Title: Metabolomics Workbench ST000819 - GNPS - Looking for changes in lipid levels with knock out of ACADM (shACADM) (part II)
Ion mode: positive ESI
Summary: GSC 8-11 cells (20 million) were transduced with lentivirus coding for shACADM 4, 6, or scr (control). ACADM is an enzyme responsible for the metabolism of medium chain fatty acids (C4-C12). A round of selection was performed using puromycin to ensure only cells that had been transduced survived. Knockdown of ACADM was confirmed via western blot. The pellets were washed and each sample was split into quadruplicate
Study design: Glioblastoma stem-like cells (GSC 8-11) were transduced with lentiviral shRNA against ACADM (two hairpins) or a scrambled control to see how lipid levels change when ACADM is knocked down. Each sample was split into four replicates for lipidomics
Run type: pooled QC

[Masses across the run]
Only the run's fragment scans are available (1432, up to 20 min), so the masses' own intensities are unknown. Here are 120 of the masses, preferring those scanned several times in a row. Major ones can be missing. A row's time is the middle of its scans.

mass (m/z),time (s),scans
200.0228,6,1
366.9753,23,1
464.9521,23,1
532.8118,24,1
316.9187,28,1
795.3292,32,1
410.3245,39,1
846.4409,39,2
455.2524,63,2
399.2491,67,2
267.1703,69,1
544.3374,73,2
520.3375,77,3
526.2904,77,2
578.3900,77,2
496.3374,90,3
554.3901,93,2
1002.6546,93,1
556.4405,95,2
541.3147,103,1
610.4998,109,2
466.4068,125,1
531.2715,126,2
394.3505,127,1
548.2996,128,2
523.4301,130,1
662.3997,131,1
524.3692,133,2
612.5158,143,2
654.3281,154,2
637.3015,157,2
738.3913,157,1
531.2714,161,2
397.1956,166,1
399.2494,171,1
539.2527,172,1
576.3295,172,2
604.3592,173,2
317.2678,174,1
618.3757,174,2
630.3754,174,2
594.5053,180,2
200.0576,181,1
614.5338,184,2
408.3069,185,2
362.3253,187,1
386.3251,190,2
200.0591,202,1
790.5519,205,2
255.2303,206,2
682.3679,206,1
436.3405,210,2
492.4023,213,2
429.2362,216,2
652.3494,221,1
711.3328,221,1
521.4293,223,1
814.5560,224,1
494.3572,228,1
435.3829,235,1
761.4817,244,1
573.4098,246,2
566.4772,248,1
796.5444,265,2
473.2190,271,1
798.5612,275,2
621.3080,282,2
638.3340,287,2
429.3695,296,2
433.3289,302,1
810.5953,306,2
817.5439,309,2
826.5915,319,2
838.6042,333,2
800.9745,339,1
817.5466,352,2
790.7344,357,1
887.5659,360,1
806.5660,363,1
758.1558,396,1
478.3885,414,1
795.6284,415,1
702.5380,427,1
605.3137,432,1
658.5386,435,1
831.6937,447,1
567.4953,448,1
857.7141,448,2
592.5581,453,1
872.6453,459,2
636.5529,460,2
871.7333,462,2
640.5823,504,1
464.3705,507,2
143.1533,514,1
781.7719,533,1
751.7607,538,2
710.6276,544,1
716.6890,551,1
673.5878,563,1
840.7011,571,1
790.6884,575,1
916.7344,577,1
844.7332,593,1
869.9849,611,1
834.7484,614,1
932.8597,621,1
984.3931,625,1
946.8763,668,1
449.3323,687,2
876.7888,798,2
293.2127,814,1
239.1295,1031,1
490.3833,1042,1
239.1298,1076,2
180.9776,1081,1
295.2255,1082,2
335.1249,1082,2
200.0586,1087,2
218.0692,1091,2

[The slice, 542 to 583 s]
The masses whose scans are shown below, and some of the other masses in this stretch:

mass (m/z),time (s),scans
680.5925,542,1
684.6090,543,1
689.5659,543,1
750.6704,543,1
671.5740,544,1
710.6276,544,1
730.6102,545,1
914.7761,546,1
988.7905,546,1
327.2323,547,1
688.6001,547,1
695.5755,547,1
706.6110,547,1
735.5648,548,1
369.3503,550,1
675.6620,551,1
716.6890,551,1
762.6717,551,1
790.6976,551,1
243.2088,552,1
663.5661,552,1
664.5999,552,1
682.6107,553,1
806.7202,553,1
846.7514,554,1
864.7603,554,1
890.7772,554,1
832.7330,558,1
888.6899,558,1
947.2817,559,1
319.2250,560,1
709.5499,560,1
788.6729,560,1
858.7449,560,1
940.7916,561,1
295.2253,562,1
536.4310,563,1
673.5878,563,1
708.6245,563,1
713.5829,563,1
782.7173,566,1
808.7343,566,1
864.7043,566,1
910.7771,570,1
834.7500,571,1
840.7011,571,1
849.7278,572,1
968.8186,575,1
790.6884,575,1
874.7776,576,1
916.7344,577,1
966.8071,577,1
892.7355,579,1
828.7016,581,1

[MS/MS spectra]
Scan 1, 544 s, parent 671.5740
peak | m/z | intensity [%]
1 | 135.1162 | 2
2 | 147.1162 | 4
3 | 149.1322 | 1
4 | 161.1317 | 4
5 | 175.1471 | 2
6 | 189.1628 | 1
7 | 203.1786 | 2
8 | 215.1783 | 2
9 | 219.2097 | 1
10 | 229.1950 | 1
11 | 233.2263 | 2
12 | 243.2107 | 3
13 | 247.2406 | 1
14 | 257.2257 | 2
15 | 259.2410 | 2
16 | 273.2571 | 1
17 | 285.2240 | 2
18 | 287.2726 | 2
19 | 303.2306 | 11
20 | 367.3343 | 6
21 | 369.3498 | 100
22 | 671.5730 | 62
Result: Probably CE 20:5, C47H74O2, as [M+H]+.
Peak formulas, by exact mass:
  m/z 671.5730 C47H75O2+ (precursor)
  m/z 369.3498 C27H45+
  m/z 367.3343 C27H43+
  m/z 303.2306 C20H31O2+

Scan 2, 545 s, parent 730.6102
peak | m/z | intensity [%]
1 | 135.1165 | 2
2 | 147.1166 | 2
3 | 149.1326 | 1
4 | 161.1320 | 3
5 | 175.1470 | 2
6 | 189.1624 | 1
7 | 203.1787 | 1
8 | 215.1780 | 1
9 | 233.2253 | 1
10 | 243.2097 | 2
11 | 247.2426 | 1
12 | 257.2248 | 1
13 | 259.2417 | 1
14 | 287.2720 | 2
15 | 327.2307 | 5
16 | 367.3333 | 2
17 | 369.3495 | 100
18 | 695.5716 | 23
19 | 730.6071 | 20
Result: Probably CE 22:6;O, C49H76O3, as [M+NH4]+.
Peak formulas, by exact mass:
  m/z 730.6071 C49H80NO3+ (precursor)
  m/z 695.5716 C49H75O2+ (loss of H2O + NH3)
  m/z 369.3495 C27H45+
  m/z 327.2307 C22H31O2+

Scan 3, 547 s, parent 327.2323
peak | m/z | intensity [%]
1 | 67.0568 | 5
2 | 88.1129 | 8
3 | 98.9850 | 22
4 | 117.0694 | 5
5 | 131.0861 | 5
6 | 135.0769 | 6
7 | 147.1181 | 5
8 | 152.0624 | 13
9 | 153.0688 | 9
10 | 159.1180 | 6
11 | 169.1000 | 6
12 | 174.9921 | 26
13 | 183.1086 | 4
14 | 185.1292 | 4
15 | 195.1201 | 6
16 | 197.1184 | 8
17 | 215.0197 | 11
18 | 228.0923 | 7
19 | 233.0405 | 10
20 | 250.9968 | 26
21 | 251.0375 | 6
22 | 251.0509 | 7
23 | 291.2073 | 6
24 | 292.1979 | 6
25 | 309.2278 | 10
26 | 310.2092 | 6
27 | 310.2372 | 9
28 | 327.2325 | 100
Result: Best ion formula, uncertain: C22H31O2+. This scan alone may not settle the call.

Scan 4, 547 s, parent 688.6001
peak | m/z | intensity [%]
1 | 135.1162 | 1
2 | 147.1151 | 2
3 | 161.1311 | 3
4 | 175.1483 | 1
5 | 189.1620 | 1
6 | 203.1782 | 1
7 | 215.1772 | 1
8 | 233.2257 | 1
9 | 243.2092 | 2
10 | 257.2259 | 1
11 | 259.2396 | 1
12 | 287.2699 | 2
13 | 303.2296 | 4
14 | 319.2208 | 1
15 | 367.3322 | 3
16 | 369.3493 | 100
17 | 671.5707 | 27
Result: Comes out with scan 1, and the two masses fit one molecule, C47H74O2, as [M+H]+ there and [M+NH4]+ here. Fragments are those of a cholesteryl ester. Mass fits CE 20:5, C47H74O2, as [M+NH4]+. The chain is known only by its carbons and double bonds.
Peak formulas, by exact mass:
  m/z 671.5707 C47H75O2+ (loss of NH3)
  m/z 369.3493 C27H45+

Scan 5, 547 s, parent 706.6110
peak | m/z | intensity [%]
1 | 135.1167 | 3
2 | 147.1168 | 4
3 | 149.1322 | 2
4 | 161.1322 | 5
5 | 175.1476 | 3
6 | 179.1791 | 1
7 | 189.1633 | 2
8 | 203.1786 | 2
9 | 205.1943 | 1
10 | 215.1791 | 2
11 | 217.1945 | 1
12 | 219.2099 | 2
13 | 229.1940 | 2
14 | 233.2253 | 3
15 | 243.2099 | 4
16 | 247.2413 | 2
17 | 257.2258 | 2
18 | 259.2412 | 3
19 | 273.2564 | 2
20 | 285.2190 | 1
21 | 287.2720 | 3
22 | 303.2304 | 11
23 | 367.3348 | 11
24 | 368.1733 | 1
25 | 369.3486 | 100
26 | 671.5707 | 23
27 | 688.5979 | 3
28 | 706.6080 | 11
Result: Lipid CE 20:4;O (C47H76O3, [M+NH4]+); chains and positions are not fixed.
Peak formulas, by exact mass:
  m/z 706.6080 C47H80NO3+ (precursor)
  m/z 671.5707 C47H75O2+ (loss of H2O + NH3)
  m/z 369.3486 C27H45+
  m/z 367.3348 C27H43+
  m/z 303.2304 C20H31O2+
  m/z 243.2099 C18H27+
  m/z 161.1322 C12H17+

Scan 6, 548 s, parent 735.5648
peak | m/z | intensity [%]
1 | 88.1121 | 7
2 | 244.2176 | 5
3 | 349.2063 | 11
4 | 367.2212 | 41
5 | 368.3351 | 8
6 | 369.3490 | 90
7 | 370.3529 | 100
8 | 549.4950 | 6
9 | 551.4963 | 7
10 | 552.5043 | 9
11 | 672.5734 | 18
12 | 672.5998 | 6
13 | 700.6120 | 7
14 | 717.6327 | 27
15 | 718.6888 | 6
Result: Comes out with scan 2, and together they fit one molecule, C49H76O3, as [M+NH4]+ there and [M+Na]+ here. That would make the ion C49H76NaO3+.

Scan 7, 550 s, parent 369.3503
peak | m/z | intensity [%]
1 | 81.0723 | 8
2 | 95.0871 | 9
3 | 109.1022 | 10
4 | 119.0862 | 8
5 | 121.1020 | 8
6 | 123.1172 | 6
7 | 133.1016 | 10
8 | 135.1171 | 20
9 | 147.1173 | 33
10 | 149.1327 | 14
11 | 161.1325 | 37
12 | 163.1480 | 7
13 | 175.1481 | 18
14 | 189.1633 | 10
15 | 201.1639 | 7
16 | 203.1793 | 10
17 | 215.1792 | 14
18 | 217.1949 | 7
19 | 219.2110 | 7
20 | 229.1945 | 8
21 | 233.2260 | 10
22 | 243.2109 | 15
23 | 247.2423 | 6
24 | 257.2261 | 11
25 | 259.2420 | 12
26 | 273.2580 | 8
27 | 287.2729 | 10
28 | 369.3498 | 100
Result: Composition C27H45+; not identified further. Class: Steroids and steroid derivatives.
Peak formulas, by exact mass:
  m/z 369.3498 C27H45+ (precursor)
  m/z 287.2729 C21H35+ (loss of C6H10)
  m/z 273.2580 C20H33+ (loss of C7H12)
  m/z 259.2420 C19H31+ (loss of C8H14)
  m/z 257.2261 C19H29+ (loss of C8H16)
  m/z 247.2423 C18H31+ (loss of C9H14)
  m/z 243.2109 C18H27+ (loss of C9H18)
  m/z 233.2260 C17H29+ (loss of C10H16)
  m/z 229.1945 C17H25+ (loss of C10H20)
  m/z 219.2110 C16H27+ (loss of C11H18)
  m/z 217.1949 C16H25+ (loss of C11H20)
  m/z 215.1792 C16H23+ (loss of C11H22)
  m/z 203.1793 C15H23+ (loss of C12H22)
  m/z 201.1639 C15H21+ (loss of C12H24)
  m/z 189.1633 C14H21+ (loss of C13H24)
  m/z 175.1481 C13H19+ (loss of C14H26)
  m/z 163.1480 C12H19+
  m/z 161.1325 C12H17+
  m/z 149.1327 C11H17+
  m/z 147.1173 C11H15+
  m/z 135.1171 C10H15+
  m/z 133.1016 C10H13+
  m/z 123.1172 C9H15+
  m/z 121.1020 C9H13+
  m/z 119.0862 C9H11+
  m/z 109.1022 C8H13+

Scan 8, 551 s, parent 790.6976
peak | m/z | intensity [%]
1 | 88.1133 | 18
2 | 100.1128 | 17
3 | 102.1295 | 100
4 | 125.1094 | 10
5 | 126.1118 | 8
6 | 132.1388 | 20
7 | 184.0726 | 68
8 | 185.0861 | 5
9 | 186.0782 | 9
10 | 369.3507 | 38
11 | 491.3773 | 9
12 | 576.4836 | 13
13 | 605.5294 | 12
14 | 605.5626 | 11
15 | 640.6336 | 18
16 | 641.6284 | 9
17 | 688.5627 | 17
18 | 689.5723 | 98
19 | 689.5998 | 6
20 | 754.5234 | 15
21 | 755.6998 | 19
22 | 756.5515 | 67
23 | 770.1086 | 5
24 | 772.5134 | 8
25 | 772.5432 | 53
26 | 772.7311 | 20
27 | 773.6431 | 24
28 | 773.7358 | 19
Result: By mass alone: 132.1388 C7H18NO+, 100.1128 C6H14N+. No confident formula. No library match.

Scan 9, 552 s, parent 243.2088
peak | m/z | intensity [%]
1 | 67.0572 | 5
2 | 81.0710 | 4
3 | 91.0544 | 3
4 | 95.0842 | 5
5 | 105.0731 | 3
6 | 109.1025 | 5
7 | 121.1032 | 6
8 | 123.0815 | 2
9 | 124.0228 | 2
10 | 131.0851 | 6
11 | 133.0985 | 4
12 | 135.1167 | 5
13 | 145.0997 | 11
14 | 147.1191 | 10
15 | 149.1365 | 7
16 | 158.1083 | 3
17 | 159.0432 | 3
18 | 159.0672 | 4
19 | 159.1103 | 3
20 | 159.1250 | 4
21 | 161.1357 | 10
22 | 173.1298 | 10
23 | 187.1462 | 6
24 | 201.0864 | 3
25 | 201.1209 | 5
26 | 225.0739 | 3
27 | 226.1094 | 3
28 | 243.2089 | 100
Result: Best ion formula, uncertain: C18H27+.

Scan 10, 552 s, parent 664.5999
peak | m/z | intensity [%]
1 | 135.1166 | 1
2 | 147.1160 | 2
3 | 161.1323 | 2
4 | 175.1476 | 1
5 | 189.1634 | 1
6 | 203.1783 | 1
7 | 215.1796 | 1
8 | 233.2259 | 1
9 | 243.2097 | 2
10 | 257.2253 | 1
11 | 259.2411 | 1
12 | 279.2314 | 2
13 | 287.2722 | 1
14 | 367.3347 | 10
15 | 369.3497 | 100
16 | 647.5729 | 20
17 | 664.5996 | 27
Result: Lipid: CE 18:3 (C45H74O2, [M+NH4]+). Double-bond position and branching are not determined.
Peak formulas, by exact mass:
  m/z 664.5996 C45H78NO2+ (precursor)
  m/z 647.5729 C45H75O2+ (loss of NH3)
  m/z 369.3497 C27H45+
  m/z 367.3347 C27H43+

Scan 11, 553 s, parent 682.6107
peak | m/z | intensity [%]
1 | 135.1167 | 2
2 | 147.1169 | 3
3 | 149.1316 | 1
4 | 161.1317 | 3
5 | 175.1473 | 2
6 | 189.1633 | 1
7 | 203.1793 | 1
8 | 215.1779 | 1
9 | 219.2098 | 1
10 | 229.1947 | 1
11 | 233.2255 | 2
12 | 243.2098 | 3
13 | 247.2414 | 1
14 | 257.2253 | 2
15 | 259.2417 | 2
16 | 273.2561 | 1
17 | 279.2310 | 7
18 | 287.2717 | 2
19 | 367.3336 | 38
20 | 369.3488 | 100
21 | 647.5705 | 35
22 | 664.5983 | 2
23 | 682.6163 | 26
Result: Lipid CE 18:2;O (C45H76O3, [M+NH4]+); chains and positions are not fixed.
Peak formulas, by exact mass:
  m/z 682.6163 C45H80NO3+ (precursor)
  m/z 369.3488 C27H45+
  m/z 367.3336 C27H43+
  m/z 279.2310 C18H31O2+

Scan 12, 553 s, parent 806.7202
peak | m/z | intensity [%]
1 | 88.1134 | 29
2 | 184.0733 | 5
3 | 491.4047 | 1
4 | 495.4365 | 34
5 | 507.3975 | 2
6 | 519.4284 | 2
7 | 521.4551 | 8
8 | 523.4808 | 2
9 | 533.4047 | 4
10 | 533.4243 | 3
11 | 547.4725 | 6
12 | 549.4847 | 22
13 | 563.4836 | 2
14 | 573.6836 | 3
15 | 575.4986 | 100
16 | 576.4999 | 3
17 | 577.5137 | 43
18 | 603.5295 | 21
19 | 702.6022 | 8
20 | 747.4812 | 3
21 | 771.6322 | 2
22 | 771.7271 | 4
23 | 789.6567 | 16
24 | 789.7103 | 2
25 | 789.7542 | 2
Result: Precursor ion composition C50H96NO6+; no structure assigned.
Peak formulas, by exact mass:
  m/z 575.4986 C37H67O4+
  m/z 549.4847 C35H65O4+
  m/z 547.4725 C35H63O4+
  m/z 521.4551 C33H61O4+

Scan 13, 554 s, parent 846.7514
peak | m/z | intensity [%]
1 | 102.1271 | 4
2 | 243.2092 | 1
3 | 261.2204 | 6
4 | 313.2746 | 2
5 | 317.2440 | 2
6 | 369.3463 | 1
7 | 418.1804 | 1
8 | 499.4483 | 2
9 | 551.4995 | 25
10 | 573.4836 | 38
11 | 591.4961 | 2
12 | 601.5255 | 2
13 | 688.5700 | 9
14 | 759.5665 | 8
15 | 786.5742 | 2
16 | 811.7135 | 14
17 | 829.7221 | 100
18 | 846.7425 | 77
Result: [M+NH4]+ of TG 50:3, C53H96O6 (rule-based lipid annotation). Only the total of carbons and double bonds is known.
Peak formulas, by exact mass:
  m/z 829.7221 C53H97O6+ (loss of NH3)
  m/z 811.7135 C53H95O5+ (loss of H2O + NH3)
  m/z 573.4836 C37H65O4+
  m/z 551.4995 C35H67O4+
  m/z 261.2204 C18H29O+

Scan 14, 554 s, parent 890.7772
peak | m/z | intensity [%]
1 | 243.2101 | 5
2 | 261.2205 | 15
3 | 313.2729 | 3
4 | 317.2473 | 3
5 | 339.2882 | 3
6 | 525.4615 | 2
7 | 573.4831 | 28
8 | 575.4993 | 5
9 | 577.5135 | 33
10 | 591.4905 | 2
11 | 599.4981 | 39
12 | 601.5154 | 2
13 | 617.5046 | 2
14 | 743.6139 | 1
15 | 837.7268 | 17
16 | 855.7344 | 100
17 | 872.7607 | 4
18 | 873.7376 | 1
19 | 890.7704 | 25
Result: Composition C55H104NO7+; not identified further.

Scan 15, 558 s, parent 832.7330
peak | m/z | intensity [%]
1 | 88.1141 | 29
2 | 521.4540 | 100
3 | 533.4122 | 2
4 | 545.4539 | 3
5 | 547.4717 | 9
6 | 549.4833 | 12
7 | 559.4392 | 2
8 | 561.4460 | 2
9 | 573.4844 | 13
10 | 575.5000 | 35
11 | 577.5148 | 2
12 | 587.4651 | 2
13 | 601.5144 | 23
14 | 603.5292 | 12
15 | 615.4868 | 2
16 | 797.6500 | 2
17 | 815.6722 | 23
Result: Composition C52H98NO6+; not identified further.
Peak formulas, by exact mass:
  m/z 601.5144 C39H69O4+
  m/z 575.5000 C37H67O4+
  m/z 573.4844 C37H65O4+
  m/z 549.4833 C35H65O4+
  m/z 547.4717 C35H63O4+
  m/z 521.4540 C33H61O4+

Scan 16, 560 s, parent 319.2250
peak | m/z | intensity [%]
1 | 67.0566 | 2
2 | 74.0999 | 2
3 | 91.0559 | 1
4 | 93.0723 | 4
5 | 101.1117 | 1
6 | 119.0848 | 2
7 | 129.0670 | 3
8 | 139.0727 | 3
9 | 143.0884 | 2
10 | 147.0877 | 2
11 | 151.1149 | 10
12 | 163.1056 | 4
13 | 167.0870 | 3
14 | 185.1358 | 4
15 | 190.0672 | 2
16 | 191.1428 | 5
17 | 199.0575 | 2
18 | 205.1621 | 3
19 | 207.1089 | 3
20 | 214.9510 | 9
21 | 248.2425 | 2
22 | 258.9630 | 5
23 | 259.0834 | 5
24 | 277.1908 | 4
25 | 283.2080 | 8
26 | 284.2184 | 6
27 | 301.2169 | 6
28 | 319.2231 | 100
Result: Losses from the precursor: H2O to 301.2169. No confident formula. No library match.

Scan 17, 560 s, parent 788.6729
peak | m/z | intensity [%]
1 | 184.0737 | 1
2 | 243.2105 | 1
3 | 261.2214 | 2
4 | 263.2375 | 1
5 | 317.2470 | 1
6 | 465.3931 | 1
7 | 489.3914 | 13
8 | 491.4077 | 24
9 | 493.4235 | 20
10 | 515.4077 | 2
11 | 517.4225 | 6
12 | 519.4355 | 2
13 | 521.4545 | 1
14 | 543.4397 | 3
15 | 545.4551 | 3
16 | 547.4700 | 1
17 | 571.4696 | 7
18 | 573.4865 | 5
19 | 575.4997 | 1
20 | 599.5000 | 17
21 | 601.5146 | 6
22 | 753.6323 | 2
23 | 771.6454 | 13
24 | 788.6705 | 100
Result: Lipid: TG 46:4 (C49H86O6, [M+NH4]+).
Peak formulas, by exact mass:
  m/z 788.6705 C49H90NO6+ (precursor)
  m/z 771.6454 C49H87O6+ (loss of NH3)
  m/z 601.5146 C39H69O4+ (loss of C10H21NO2)
  m/z 599.5000 C39H67O4+ (loss of C10H23NO2)
  m/z 575.4997 C37H67O4+
  m/z 573.4865 C37H65O4+
  m/z 571.4696 C37H63O4+
  m/z 547.4700 C35H63O4+
  m/z 545.4551 C35H61O4+
  m/z 543.4397 C35H59O4+
  m/z 517.4225 C33H57O4+
  m/z 515.4077 C33H55O4+
  m/z 493.4235 C31H57O4+
  m/z 491.4077 C31H55O4+
  m/z 489.3914 C31H53O4+
  m/z 261.2214 C18H29O+

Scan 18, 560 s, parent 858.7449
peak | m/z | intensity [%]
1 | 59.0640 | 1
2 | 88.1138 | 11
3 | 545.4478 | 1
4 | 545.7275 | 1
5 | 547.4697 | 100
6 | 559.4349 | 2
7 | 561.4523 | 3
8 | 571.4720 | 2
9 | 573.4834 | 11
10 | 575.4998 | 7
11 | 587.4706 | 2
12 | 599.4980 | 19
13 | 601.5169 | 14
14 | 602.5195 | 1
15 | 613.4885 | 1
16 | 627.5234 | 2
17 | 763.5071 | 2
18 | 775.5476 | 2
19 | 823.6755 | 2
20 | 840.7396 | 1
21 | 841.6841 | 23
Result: Ion C54H100NO6+, likely [M+NH4]+ of C54H96O6; structure open.
Peak formulas, by exact mass:
  m/z 601.5169 C39H69O4+
  m/z 575.4998 C37H67O4+
  m/z 573.4834 C37H65O4+
  m/z 547.4697 C35H63O4+

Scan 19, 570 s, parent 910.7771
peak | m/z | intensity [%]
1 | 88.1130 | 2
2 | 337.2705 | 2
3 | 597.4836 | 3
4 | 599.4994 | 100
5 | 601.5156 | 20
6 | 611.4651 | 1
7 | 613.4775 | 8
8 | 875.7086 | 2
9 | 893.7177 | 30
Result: Ion C58H104NO6+, likely [M+NH4]+ of C58H100O6; structure open.
Peak formulas, by exact mass:
  m/z 613.4775 C39H65O5+
  m/z 601.5156 C39H69O4+
  m/z 599.4994 C39H67O4+

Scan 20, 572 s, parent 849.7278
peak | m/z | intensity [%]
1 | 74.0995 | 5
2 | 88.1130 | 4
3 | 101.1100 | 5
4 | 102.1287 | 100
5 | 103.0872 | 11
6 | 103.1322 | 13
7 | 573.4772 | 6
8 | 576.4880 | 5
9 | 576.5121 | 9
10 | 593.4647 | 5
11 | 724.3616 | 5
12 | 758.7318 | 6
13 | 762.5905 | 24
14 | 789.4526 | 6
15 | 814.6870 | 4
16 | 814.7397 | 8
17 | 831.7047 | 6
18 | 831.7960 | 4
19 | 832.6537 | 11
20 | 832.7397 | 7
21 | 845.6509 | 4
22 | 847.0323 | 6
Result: By mass alone: 103.0872 C4H11N2O+, 102.1287 C6H16N+. No confident formula. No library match.

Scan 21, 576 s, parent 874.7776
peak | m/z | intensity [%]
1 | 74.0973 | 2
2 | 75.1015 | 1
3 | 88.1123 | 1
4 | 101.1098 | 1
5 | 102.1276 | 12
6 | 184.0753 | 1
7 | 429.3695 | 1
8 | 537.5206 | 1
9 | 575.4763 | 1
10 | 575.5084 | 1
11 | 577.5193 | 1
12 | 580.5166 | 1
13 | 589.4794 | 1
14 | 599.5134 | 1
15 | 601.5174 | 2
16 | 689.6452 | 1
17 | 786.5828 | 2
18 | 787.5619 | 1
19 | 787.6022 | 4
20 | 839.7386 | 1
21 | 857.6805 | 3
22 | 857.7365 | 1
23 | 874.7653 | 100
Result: Best ion formula, uncertain: C55H104NO6+.
Peak formulas, by exact mass:
  m/z 689.6452 C45H85O4+ (loss of C10H19NO2)
  m/z 601.5174 C39H69O4+
  m/z 589.4794 C37H65O5+
  m/z 577.5193 C37H69O4+
  m/z 537.5206 C35H69O3+
  m/z 429.3695 C29H49O2+
  m/z 184.0753 C12H10NO+

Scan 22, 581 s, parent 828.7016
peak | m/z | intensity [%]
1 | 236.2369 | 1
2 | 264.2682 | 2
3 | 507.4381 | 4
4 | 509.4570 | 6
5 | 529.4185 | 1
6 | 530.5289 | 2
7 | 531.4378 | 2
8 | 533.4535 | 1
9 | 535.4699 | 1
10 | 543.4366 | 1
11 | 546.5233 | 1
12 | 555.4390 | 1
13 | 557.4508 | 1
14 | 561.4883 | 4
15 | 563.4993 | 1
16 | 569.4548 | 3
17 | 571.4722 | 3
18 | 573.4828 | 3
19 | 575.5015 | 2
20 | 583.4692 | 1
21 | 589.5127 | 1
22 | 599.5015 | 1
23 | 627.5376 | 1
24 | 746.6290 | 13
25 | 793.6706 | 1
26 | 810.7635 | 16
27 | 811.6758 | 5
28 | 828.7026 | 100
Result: Best ion formula, uncertain: C52H94NO6+.
Peak formulas, by exact mass:
  m/z 828.7026 C52H94NO6+ (precursor)
  m/z 811.6758 C52H91O6+ (loss of NH3)
  m/z 793.6706 C52H89O5+ (loss of H2O + NH3)
  m/z 746.6290 C46H84NO6+ (loss of C6H10)
  m/z 627.5376 C41H71O4+
  m/z 599.5015 C39H67O4+
  m/z 583.4692 C38H63O4+
  m/z 575.5015 C37H67O4+
  m/z 571.4722 C37H63O4+
  m/z 569.4548 C37H61O4+
  m/z 563.4993 C36H67O4+
  m/z 561.4883 C36H65O4+
  m/z 555.4390 C36H59O4+
  m/z 546.5233 C36H68NO2+
  m/z 543.4366 C35H59O4+
  m/z 535.4699 C34H63O4+
  m/z 533.4535 C34H61O4+
  m/z 531.4378 C34H59O4+
  m/z 530.5289 C36H68NO+
  m/z 509.4570 C32H61O4+
  m/z 507.4381 C32H59O4+
  m/z 264.2682 C18H34N+
  m/z 236.2369 C16H30N+

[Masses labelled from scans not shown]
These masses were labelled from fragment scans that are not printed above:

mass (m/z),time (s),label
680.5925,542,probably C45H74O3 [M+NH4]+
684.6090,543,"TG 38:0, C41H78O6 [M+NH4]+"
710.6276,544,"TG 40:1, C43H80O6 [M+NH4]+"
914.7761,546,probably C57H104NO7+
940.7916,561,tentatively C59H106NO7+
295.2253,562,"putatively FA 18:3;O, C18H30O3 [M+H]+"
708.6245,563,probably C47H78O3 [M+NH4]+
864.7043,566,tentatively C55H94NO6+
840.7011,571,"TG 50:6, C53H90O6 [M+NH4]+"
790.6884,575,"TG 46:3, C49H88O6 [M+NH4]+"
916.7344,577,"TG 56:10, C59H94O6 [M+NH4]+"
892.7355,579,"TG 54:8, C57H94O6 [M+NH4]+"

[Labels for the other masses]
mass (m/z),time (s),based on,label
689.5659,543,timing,probably [M+Na]+ of the molecule that gives 684.6090 (TG 38:0)
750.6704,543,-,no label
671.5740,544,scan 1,"likely CE 20:5, C47H74O2 [M+H]+"
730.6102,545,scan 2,"likely CE 22:6;O, C49H76O3 [M+NH4]+"
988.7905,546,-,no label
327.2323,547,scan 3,tentatively C22H31O2+
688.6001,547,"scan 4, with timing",probably [M+NH4]+ of the molecule that gives 671.5740 (likely CE 20:5)
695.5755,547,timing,probably [M+H-H2O]+ of the molecule that gives 730.6102 (likely CE 22:6;O)
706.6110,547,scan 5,"CE 20:4;O, C47H76O3 [M+NH4]+"
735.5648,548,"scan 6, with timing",probably [M+Na]+ of the molecule that gives 730.6102 (likely CE 22:6;O)
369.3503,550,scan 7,C27H45+
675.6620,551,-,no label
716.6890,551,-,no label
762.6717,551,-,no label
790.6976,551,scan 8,no label
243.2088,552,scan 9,tentatively C18H27+
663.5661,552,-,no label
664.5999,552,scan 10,"CE 18:3, C45H74O2 [M+NH4]+"
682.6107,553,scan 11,"CE 18:2;O, C45H76O3 [M+NH4]+"
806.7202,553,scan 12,C50H96NO6+
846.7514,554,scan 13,"TG 50:3, C53H96O6 [M+NH4]+"
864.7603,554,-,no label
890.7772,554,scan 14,probably C55H104NO7+
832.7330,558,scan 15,C52H98NO6+
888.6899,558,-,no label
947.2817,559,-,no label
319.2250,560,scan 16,no label
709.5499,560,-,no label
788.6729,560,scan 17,"TG 46:4, C49H86O6 [M+NH4]+"
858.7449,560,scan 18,probably C54H96O6 [M+NH4]+
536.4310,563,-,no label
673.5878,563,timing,probably [M+H-H2O]+ of the molecule that gives 708.6245 (C47H78O3)
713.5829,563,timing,probably [M+Na]+ of the molecule that gives 708.6245 (C47H78O3)
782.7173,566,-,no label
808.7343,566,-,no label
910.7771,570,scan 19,probably C58H100O6 [M+NH4]+
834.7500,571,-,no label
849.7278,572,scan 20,no label
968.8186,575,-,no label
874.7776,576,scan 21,tentatively C55H104NO6+
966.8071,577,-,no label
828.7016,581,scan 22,tentatively C52H94NO6+

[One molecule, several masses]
- At 543 s, 2 masses probably come from one molecule, TG 38:0 (C41H78O6): 684.6090 [M+NH4]+ and 689.5659 [M+Na]+.
- At 544 s, 2 masses probably come from one molecule, likely CE 20:5 (C47H74O2): 671.5740 [M+H]+ and 688.6001 [M+NH4]+.
- At 545 s, 3 masses probably come from one molecule, likely CE 22:6;O (C49H76O3): 730.6102 [M+NH4]+, 735.5648 [M+Na]+ and 695.5755 [M+H-H2O]+.
- At 563 s, 3 masses probably come from one molecule, C47H78O3: 708.6245 [M+NH4]+, 713.5829 [M+Na]+ and 673.5878 [M+H-H2O]+.